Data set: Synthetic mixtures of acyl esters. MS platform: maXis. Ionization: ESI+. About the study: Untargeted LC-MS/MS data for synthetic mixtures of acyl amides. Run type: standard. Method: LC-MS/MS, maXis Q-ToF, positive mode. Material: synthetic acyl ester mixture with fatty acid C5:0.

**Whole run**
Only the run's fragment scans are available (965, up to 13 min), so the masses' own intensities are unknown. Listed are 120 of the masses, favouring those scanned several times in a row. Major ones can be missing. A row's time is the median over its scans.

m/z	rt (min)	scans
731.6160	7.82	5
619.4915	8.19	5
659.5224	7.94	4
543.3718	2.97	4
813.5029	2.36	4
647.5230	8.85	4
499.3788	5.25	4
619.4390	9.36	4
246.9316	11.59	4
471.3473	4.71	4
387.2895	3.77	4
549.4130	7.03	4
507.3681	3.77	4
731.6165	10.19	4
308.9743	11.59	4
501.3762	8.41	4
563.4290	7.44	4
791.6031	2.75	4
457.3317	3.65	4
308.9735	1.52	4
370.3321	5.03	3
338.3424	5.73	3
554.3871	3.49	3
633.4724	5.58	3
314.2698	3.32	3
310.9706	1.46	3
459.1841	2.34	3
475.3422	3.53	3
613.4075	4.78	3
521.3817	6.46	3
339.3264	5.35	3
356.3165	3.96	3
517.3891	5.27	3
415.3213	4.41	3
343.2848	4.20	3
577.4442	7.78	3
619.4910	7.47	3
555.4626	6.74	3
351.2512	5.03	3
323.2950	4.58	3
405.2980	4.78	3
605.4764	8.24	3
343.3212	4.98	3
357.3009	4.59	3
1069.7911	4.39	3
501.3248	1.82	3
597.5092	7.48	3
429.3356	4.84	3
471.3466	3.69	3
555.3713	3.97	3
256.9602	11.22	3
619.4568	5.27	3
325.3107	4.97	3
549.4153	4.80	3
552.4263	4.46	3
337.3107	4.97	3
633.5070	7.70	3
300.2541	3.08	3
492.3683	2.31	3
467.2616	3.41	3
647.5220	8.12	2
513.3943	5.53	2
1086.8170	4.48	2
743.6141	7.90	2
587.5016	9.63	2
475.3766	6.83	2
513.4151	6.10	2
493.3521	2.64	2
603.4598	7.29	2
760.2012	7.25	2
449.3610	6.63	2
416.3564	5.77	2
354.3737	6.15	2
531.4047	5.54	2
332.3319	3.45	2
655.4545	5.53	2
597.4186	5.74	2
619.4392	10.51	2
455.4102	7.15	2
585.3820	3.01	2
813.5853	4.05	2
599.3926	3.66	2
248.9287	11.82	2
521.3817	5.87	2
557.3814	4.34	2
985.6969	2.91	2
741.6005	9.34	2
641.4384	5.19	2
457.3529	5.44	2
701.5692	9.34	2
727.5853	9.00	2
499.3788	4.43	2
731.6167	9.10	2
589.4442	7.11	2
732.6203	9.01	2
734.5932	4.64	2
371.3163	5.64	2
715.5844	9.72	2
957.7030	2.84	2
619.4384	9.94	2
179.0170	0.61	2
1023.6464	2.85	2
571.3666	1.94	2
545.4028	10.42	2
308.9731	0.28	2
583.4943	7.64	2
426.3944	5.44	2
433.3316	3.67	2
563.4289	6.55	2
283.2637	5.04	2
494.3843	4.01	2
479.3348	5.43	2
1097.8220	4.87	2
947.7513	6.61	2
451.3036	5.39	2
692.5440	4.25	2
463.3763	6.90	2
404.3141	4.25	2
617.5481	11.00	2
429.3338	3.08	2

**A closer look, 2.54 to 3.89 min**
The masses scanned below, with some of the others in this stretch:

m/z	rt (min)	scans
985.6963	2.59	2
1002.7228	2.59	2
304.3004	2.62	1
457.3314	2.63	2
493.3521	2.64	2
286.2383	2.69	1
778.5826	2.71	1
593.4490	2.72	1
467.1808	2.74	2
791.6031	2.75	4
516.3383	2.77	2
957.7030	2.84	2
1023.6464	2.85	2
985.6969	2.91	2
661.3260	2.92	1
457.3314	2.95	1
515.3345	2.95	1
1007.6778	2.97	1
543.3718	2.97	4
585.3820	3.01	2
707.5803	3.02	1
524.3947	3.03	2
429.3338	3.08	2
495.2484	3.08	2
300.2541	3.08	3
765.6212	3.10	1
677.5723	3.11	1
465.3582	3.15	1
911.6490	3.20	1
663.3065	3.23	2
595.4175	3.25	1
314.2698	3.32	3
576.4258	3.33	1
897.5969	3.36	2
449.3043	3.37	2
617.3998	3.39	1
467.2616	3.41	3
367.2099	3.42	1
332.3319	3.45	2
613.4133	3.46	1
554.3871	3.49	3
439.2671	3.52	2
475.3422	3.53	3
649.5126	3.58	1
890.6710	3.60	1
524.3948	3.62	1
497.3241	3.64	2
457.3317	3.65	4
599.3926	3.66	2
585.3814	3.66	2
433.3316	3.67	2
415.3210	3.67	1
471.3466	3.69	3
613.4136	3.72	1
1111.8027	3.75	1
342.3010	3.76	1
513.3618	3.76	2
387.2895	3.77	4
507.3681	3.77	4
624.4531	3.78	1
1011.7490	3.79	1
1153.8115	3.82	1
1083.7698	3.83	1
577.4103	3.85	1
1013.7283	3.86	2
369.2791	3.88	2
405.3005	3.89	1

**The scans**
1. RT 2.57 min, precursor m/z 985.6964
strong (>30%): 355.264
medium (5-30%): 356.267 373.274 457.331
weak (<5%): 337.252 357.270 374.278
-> Ion formula probably C58H97O12+.
Peak assignments:
- 355.264 C24H35O2+
- 373.274 C24H37O3+
- 457.331 C29H45O4+

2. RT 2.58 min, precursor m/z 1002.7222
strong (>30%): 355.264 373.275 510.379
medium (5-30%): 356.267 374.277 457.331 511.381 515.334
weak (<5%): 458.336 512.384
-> Ion formula probably C58H100NO12+. This ion alone may not settle the call.
Peak assignments:
- 355.264 C24H35O2+
- 373.275 C24H37O3+
- 457.331 C29H45O4+
- 510.379 C29H52NO6+
- 515.334 C31H47O6+

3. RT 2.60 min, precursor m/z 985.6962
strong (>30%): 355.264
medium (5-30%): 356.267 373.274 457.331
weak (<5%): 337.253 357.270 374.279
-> Ion formula probably C58H97O12+. Class: Steroids and steroid derivatives.
Peak assignments:
- 355.264 C24H35O2+
- 373.274 C24H37O3+
- 457.331 C29H45O4+

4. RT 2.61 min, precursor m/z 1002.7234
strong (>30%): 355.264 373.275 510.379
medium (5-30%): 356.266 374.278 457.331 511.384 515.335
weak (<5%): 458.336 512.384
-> Ion formula probably C58H100NO12+. This ion alone may not settle the call.
Peak assignments:
- 355.264 C24H35O2+
- 373.275 C24H37O3+
- 457.331 C29H45O4+
- 510.379 C29H52NO6+
- 515.335 C31H47O6+

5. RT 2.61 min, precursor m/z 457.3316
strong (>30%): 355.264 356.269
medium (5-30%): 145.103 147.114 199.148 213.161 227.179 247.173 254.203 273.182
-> Likely formula C29H48O6 ([M+H-2H2O]+, ion C29H45O4+). Class: Steroids and steroid derivatives.
Peak assignments:
- 199.148 C15H19+
- 227.179 C17H23+
- 355.264 C24H35O2+ (C5H10O2 lost)
Chance of each structure for C29H48O6 [M+H-2H2O]+:
- 5% CCCCC(=O)OC1CCC2(C)C(C1)CC(O)C1C2CC(O)C2(C)C(C(C)CCC(=O)O)CCC12 (in silico)
- 5% CC(C)CC(=O)OC1CCC2(C)C(C1)CC(O)C1C2CC(O)C2(C)C(C(C)CCC(=O)O)CCC12 (in silico)
- 4% CC(CCC(=O)OC1CCCCO1)C1CCC2C3C(O)CC4CC(O)CCC4(C)C3CC(O)C12C
- 86% other

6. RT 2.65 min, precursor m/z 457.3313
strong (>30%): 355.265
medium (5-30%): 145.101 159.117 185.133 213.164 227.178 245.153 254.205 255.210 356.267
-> Fragments with one fitting formula: 159.117 C12H15+, 145.101 C11H13+.

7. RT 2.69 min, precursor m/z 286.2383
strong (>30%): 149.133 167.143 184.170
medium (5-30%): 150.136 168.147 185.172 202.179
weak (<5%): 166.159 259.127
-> Tentatively 11-(pentanoylamino)undecanoic acid, CCCCC(=O)NCCCCCCCCCCC(=O)O or a related isomer (C16H31NO3, [M+H]+). Class: Fatty Acyls.
Peak assignments:
- 149.133 C11H17+
- 167.143 C11H19O+ (C5H13NO2 lost)
- 184.170 C11H22NO+ (C5H10O2 lost)
- 202.179 C11H24NO2+ (C5H8O lost)

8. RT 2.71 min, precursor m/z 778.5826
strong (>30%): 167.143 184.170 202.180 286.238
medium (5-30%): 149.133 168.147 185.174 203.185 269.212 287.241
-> Fragments with one fitting formula: 167.143 C11H19O+, 149.133 C11H17+.

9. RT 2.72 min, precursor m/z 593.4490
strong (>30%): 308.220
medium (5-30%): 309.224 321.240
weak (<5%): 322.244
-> Tentatively 11-(pentanoylamino)undecanoic acid, CCCCC(=O)NCCCCCCCCCCC(=O)O or a related isomer (C16H31NO3, [2M+Na]+). This ion alone may not settle the call.
Peak assignments:
- 321.240 C18H34NaO3+

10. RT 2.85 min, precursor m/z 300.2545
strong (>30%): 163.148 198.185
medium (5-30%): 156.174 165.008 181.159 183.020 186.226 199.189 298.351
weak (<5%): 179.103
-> Likely formula C17H33NO3 ([M+H]+, ion C17H34NO3+). Class: Fatty Acyls.
Peak assignments:
- 156.174 C10H22N+ (C7H12O3 lost)
- 163.148 C12H19+
- 181.159 C12H21O+ (C5H13NO2 lost)
- 198.185 C12H24NO+ (C5H10O2 lost)
Chance of each structure for C17H33NO3 [M+H]+:
- 28% 12-(pentanoylamino)dodecanoic acid, CCCCC(=O)NCCCCCCCCCCCC(=O)O
- 72% other

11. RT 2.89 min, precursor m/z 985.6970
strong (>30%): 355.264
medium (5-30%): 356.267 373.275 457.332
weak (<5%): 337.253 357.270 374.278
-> Ion formula probably C58H97O12+. Class: Steroids and steroid derivatives.
Peak assignments:
- 355.264 C24H35O2+
- 373.275 C24H37O3+
- 457.332 C29H45O4+

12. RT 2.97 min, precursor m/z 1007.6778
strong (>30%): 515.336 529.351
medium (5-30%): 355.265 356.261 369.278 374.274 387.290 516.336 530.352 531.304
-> Ion formula probably C58H96NaO12+. This ion alone may not settle the call.
Peak assignments:
- 369.278 C25H37O2+
- 387.290 C25H39O3+
- 515.336 C31H47O6+

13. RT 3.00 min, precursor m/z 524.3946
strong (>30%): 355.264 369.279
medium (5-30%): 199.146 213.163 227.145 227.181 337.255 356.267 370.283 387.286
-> Likely formula C30H50O6 ([M+NH4]+, ion C30H54NO6+). Some main peaks are unassigned, so the spectrum may be mixed.

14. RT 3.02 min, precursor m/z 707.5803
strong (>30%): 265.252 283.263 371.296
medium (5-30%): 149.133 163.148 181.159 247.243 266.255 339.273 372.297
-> Fragments with one fitting formula: 163.148 C12H19+, 149.133 C11H17+.

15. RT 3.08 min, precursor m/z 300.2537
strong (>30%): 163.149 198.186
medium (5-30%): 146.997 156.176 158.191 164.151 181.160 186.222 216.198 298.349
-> The ion is C17H34NO3+. A better scan would help confirm this.

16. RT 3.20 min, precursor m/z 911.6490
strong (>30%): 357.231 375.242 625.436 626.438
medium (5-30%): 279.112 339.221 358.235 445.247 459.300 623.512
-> Ion formula probably C50H92N2O10P+.
Peak assignments:
- 279.112 C17H15N2O2+
- 625.436 C34H62N2O6P+

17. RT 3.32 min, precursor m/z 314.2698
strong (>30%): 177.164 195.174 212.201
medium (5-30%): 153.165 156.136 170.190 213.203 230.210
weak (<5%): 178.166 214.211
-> Likely formula C18H35NO3 ([M+H]+, ion C18H36NO3+).
Peak assignments:
- 170.190 C11H24N+ (C7H12O3 lost)
- 195.174 C13H23O+ (C5H13NO2 lost)
- 212.201 C13H26NO+ (C5H10O2 lost)

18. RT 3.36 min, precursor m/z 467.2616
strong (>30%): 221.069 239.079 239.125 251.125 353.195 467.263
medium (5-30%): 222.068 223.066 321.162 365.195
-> The ion is C23H40NaO8+. A better scan would help confirm this.

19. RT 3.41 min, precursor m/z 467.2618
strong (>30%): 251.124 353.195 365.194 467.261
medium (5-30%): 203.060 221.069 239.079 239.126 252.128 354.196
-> Likely formula C23H40O8 ([M+Na]+, ion C23H40NaO8+).
Peak assignments:
- 239.126 C13H19O4+
- 251.124 C12H20NaO4+
- 353.195 C19H29O6+
- 467.261 C23H40NaO8+ (precursor)

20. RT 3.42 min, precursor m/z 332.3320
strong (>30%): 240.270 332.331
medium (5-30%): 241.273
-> Likely Benzyl-dimethyl-tetradecylammonium, CCCCCCCCCCCCCC[N+](C)(C)Cc1ccccc1 or a close isomer (C23H42N, [M]+).

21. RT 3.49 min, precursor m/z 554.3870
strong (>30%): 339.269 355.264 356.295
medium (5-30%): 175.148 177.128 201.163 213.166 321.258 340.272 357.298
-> Unassigned.

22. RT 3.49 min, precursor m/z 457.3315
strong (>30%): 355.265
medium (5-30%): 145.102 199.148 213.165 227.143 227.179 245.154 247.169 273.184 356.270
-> The ion is C29H45O4+. A better scan would help confirm this.

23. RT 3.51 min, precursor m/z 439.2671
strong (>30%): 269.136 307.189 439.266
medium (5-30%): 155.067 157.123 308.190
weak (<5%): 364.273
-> Likely formula C22H40O7 ([M+Na]+, ion C22H40NaO7+).
Peak assignments:
- 155.067 C6H12NaO3+
- 269.136 C12H22NaO5+ (C10H18O2 lost)
- 307.189 C16H28NaO4+ (C6H12O3 lost)
- 439.266 C22H40NaO7+ (precursor)

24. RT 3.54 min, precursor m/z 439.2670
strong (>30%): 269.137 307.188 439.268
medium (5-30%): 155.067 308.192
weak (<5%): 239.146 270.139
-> Likely formula C22H40O7 ([M+Na]+, ion C22H40NaO7+).
Peak assignments:
- 155.067 C6H12NaO3+
- 307.188 C16H28NaO4+ (C6H12O3 lost)
- 439.268 C22H40NaO7+ (precursor)

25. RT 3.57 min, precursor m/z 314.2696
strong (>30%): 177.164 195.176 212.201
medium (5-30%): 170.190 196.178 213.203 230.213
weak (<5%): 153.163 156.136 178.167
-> Ion formula probably C18H36NO3+. A better scan would help confirm this.
Peak assignments:
- 153.163 C11H21+ (C7H15NO3 lost)
- 170.190 C11H24N+ (C7H12O3 lost)
- 212.201 C13H26NO+ (C5H10O2 lost)

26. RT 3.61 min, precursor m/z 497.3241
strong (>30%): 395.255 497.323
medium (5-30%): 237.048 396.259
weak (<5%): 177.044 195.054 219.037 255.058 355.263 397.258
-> Likely formula C29H46O5 ([M+Na]+, ion C29H46NaO5+).
Peak assignments:
- 355.263 C24H35O2+ (C5H11NaO3 lost)
- 395.255 C24H36NaO3+ (C5H10O2 lost)
- 497.323 C29H46NaO5+ (precursor)

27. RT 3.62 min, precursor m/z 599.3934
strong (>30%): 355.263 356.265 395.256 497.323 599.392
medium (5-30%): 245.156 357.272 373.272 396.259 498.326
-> Likely formula C34H56O7 ([M+Na]+, ion C34H56NaO7+).
Peak assignments:
- 355.263 C24H35O2+
- 395.256 C24H36NaO3+
- 599.392 C34H56NaO7+ (precursor)

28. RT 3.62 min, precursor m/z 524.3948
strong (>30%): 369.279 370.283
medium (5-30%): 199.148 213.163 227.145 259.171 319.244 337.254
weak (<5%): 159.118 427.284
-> Likely formula C30H50O6 ([M+NH4]+, ion C30H54NO6+). Some main peaks are unassigned, so the spectrum may be mixed.

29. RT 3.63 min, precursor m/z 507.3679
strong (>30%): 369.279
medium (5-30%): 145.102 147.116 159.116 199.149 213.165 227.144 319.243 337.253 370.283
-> The ion is C30H51O6+. This ion alone may not settle the call. Some main peaks are unassigned, so the spectrum may be mixed.

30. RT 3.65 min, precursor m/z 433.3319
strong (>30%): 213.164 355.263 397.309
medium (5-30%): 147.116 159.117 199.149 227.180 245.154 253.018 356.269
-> The ion is C27H45O4+. Class: Steroids and steroid derivatives.
Peak assignments:
- 147.116 C11H15+
- 159.117 C12H15+
- 213.164 C16H21+
- 227.180 C17H23+
- 245.154 C16H21O2+ (C11H24O2 lost)
- 355.263 C24H35O2+
- 397.309 C27H41O2+ (2 H2O lost)
Chance of each structure for C27H46O5 [M+H-H2O]+:
- 39% CC(C)OC(=O)CCC(C)C1CCC2C3C(O)CC4CC(O)CCC4(C)C3CC(O)C12C
- 12% CCCOC(=O)CCC(C)C1CCC2C3C(O)CC4CC(O)CCC4(C)C3CC(O)C12C
- 4% CC(C)OC1CC2CC(O)CCC2(C)C2CC(O)C3(C)C(C(C)CCC(=O)O)CCC3C12
- 4% CC(C)OC1CCC2(C)C(C1)CC(O)C1C2CC(O)C2(C)C(C(C)CCC(=O)O)CCC12
- 41% other

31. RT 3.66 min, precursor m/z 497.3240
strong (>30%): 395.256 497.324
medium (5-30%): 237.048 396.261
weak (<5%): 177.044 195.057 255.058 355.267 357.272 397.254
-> Likely formula C29H46O5 ([M+Na]+, ion C29H46NaO5+).

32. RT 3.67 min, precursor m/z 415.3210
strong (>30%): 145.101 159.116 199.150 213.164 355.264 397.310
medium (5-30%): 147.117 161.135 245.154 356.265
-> Tentatively CC(C)OC(=O)CCC(C)C1CCC2C3C(O)CC4CC(O)CCC4(C)C3CC(O)C12C or a related isomer (C27H46O5, [M+H-2H2O]+).
Peak assignments:
- 145.101 C11H13+
- 147.117 C11H15+
- 159.116 C12H15+
- 213.164 C16H21+
- 245.154 C16H21O2+ (C11H22O lost)
- 355.264 C24H35O2+ (C3H8O lost)
- 397.310 C27H41O2+ (H2O lost)
Chance of each structure for C27H46O5 [M+H-2H2O]+:
- 39% CC(C)OC(=O)CCC(C)C1CCC2C3C(O)CC4CC(O)CCC4(C)C3CC(O)C12C
- 12% CCCOC(=O)CCC(C)C1CCC2C3C(O)CC4CC(O)CCC4(C)C3CC(O)C12C
- 6% CC(C)OC1CCC2(C)C(C1)CC(O)C1C2CC(O)C2(C)C(C(C)CCC(=O)O)CCC12
- 43% other

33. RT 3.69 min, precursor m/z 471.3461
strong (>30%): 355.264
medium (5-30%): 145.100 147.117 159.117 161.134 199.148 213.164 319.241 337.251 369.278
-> Appears at about the same time as scan 28, and the two masses fit one molecule, C30H50O6, as [M+NH4]+ there and [M+H-2H2O]+ here. So this ion is probably C30H47O4+.
Peak assignments:
- 145.100 C11H13+
- 147.117 C11H15+
- 159.117 C12H15+
- 199.148 C15H19+
- 213.164 C16H21+
- 337.251 C24H33O+ (C6H14O3 lost)
- 355.264 C24H35O2+ (C6H12O2 lost)
- 369.278 C25H37O2+ (C5H10O2 lost)
Chance of each structure for C30H50O6 [M+H-2H2O]+:
- 6% CCCCCC(=O)OC1CCC2(C)C(C1)CC(O)C1C2CC(O)C2(C)C(C(C)CCC(=O)O)CCC12
- 6% CCC(C)(C)C(=O)OC1CCC2(C)C(C1)CC(O)C1C2CC(O)C2(C)C(C(C)CCC(=O)O)CCC12
- 88% other

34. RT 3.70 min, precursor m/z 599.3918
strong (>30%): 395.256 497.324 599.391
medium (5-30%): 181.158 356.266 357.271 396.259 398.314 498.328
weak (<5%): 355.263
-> Likely formula C34H56O7 ([M+Na]+, ion C34H56NaO7+).
Peak assignments:
- 181.158 C12H21O+
- 355.263 C24H35O2+
- 356.266 C22H37NaO2+•
- 395.256 C24H36NaO3+
- 398.314 C25H43NaO2+•
- 599.391 C34H56NaO7+ (precursor)

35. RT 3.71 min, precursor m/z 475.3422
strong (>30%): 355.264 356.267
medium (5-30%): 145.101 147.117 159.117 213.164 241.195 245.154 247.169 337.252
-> Ion formula probably C29H47O5+.
Peak assignments:
- 145.101 C11H13+
- 147.117 C11H15+
- 159.117 C12H15+
- 213.164 C16H21+
- 241.195 C18H25+
- 245.154 C16H21O2+
- 247.169 C16H23O2+
- 355.264 C24H35O2+ (C5H12O3 lost)

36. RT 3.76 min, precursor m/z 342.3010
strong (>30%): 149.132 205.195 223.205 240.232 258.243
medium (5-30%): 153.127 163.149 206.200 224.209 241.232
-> Ion formula probably C20H40NO3+.
Peak assignments:
- 149.132 C11H17+
- 153.127 C10H17O+ (C10H23NO2 lost)
- 223.205 C15H27O+ (C5H13NO2 lost)
- 240.232 C15H30NO+ (C5H10O2 lost)
- 258.243 C15H32NO2+ (C5H8O lost)

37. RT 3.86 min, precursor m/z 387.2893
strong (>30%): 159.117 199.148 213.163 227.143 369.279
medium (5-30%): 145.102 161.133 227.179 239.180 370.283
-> The ion is C25H39O3+. Class: Steroids and steroid derivatives.
Peak assignments:
- 145.102 C11H13+
- 159.117 C12H15+
- 161.133 C12H17+
- 199.148 C15H19+ (C10H20O3 lost)
- 213.163 C16H21+ (C9H18O3 lost)
- 227.143 C16H19O+ (C9H20O2 lost)
- 227.179 C17H23+ (C8H16O3 lost)
- 239.180 C18H23+ (C7H16O3 lost)
- 369.279 C25H37O2+ (H2O lost)

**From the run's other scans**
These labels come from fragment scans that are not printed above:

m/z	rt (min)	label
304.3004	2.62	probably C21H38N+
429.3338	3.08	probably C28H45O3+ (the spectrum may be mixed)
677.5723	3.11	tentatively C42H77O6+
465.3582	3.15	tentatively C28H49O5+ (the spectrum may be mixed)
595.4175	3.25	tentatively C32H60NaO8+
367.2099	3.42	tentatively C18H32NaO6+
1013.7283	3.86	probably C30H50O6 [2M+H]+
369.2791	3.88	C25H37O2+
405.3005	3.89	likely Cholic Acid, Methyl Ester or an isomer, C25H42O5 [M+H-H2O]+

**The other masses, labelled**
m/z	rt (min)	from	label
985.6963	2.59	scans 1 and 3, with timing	probably [2M+H]+ of the molecule that gives 457.3314 (C29H48O6)
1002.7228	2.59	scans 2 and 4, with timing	probably [2M+NH4]+ of the molecule that gives 457.3314 (C29H48O6)
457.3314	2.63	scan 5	probably C29H48O6 [M+H-2H2O]+
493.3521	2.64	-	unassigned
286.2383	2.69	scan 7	tentatively 11-(pentanoylamino)undecanoic acid or an isomer, C16H31NO3 [M+H]+
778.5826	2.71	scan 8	unassigned
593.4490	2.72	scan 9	tentatively 11-(pentanoylamino)undecanoic acid or an isomer, C16H31NO3 [2M+Na]+
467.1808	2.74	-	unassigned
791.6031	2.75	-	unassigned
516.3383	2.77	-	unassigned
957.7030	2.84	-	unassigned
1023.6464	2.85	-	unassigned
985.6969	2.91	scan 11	tentatively C58H97O12+
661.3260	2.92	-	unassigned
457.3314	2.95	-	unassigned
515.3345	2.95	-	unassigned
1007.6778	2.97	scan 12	tentatively C58H96NaO12+
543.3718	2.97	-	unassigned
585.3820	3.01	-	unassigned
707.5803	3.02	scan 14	unassigned
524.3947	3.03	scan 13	probably C30H50O6 [M+NH4]+ (the spectrum may be mixed)
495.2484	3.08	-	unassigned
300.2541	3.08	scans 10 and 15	probably C17H33NO3 [M+H]+
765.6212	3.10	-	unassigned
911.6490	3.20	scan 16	tentatively C50H92N2O10P+
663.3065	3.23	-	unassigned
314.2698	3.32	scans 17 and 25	probably C18H35NO3 [M+H]+
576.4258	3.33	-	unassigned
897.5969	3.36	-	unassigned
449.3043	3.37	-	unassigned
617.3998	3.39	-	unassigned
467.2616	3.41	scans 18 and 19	probably C23H40O8 [M+Na]+
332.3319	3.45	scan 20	likely Benzyl-dimethyl-tetradecylammonium or an isomer, C23H42N [M]+, usually a lab contaminant
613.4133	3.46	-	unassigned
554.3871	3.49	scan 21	unassigned
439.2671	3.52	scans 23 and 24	probably C22H40O7 [M+Na]+
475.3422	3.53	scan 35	tentatively C29H47O5+
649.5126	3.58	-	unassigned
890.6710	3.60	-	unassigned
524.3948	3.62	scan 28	probably C30H50O6 [M+NH4]+ (the spectrum may be mixed)
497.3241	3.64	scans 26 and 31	probably C29H46O5 [M+Na]+
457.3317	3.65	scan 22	probably C29H45O4+
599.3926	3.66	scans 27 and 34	probably C34H56O7 [M+Na]+
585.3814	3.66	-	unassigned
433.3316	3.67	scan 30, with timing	probably [M+H-H2O]+ of the molecule that gives 415.3210 (C27H46O5)
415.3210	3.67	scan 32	tentatively CC(C)OC(=O)CCC(C)C1CCC2C3C(O)CC4CC(O)CCC4(C)C3CC(O)C12C or an isomer, C27H46O5 [M+H-2H2O]+
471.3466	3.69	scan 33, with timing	probably [M+H-2H2O]+ of the molecule that gives 524.3948 (C30H50O6)
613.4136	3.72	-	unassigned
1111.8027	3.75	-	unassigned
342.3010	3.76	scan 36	tentatively C20H40NO3+
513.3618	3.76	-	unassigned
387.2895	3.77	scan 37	C25H39O3+
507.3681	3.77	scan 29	probably C30H51O6+ (the spectrum may be mixed)
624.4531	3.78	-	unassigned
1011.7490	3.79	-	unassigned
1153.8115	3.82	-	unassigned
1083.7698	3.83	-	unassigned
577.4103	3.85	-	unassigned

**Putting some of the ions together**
- At 2.63 min, 3 masses probably come from one molecule, C29H48O6: 457.3314 [M+H-2H2O]+, 985.6963 [2M+H]+ and 1002.7228 [2M+NH4]+.
- At 3.62 min, 2 masses probably come from one molecule, C30H50O6: 524.3948 [M+NH4]+ and 471.3466 [M+H-2H2O]+.
- At 3.67 min, 2 masses probably come from one molecule, tentatively CC(C)OC(=O)CCC(C)C1CCC2C3C(O)CC4CC(O)CCC4(C)C3CC(O)C12C or an isomer (C27H46O5): 415.3210 [M+H-2H2O]+ and 433.3316 [M+H-H2O]+.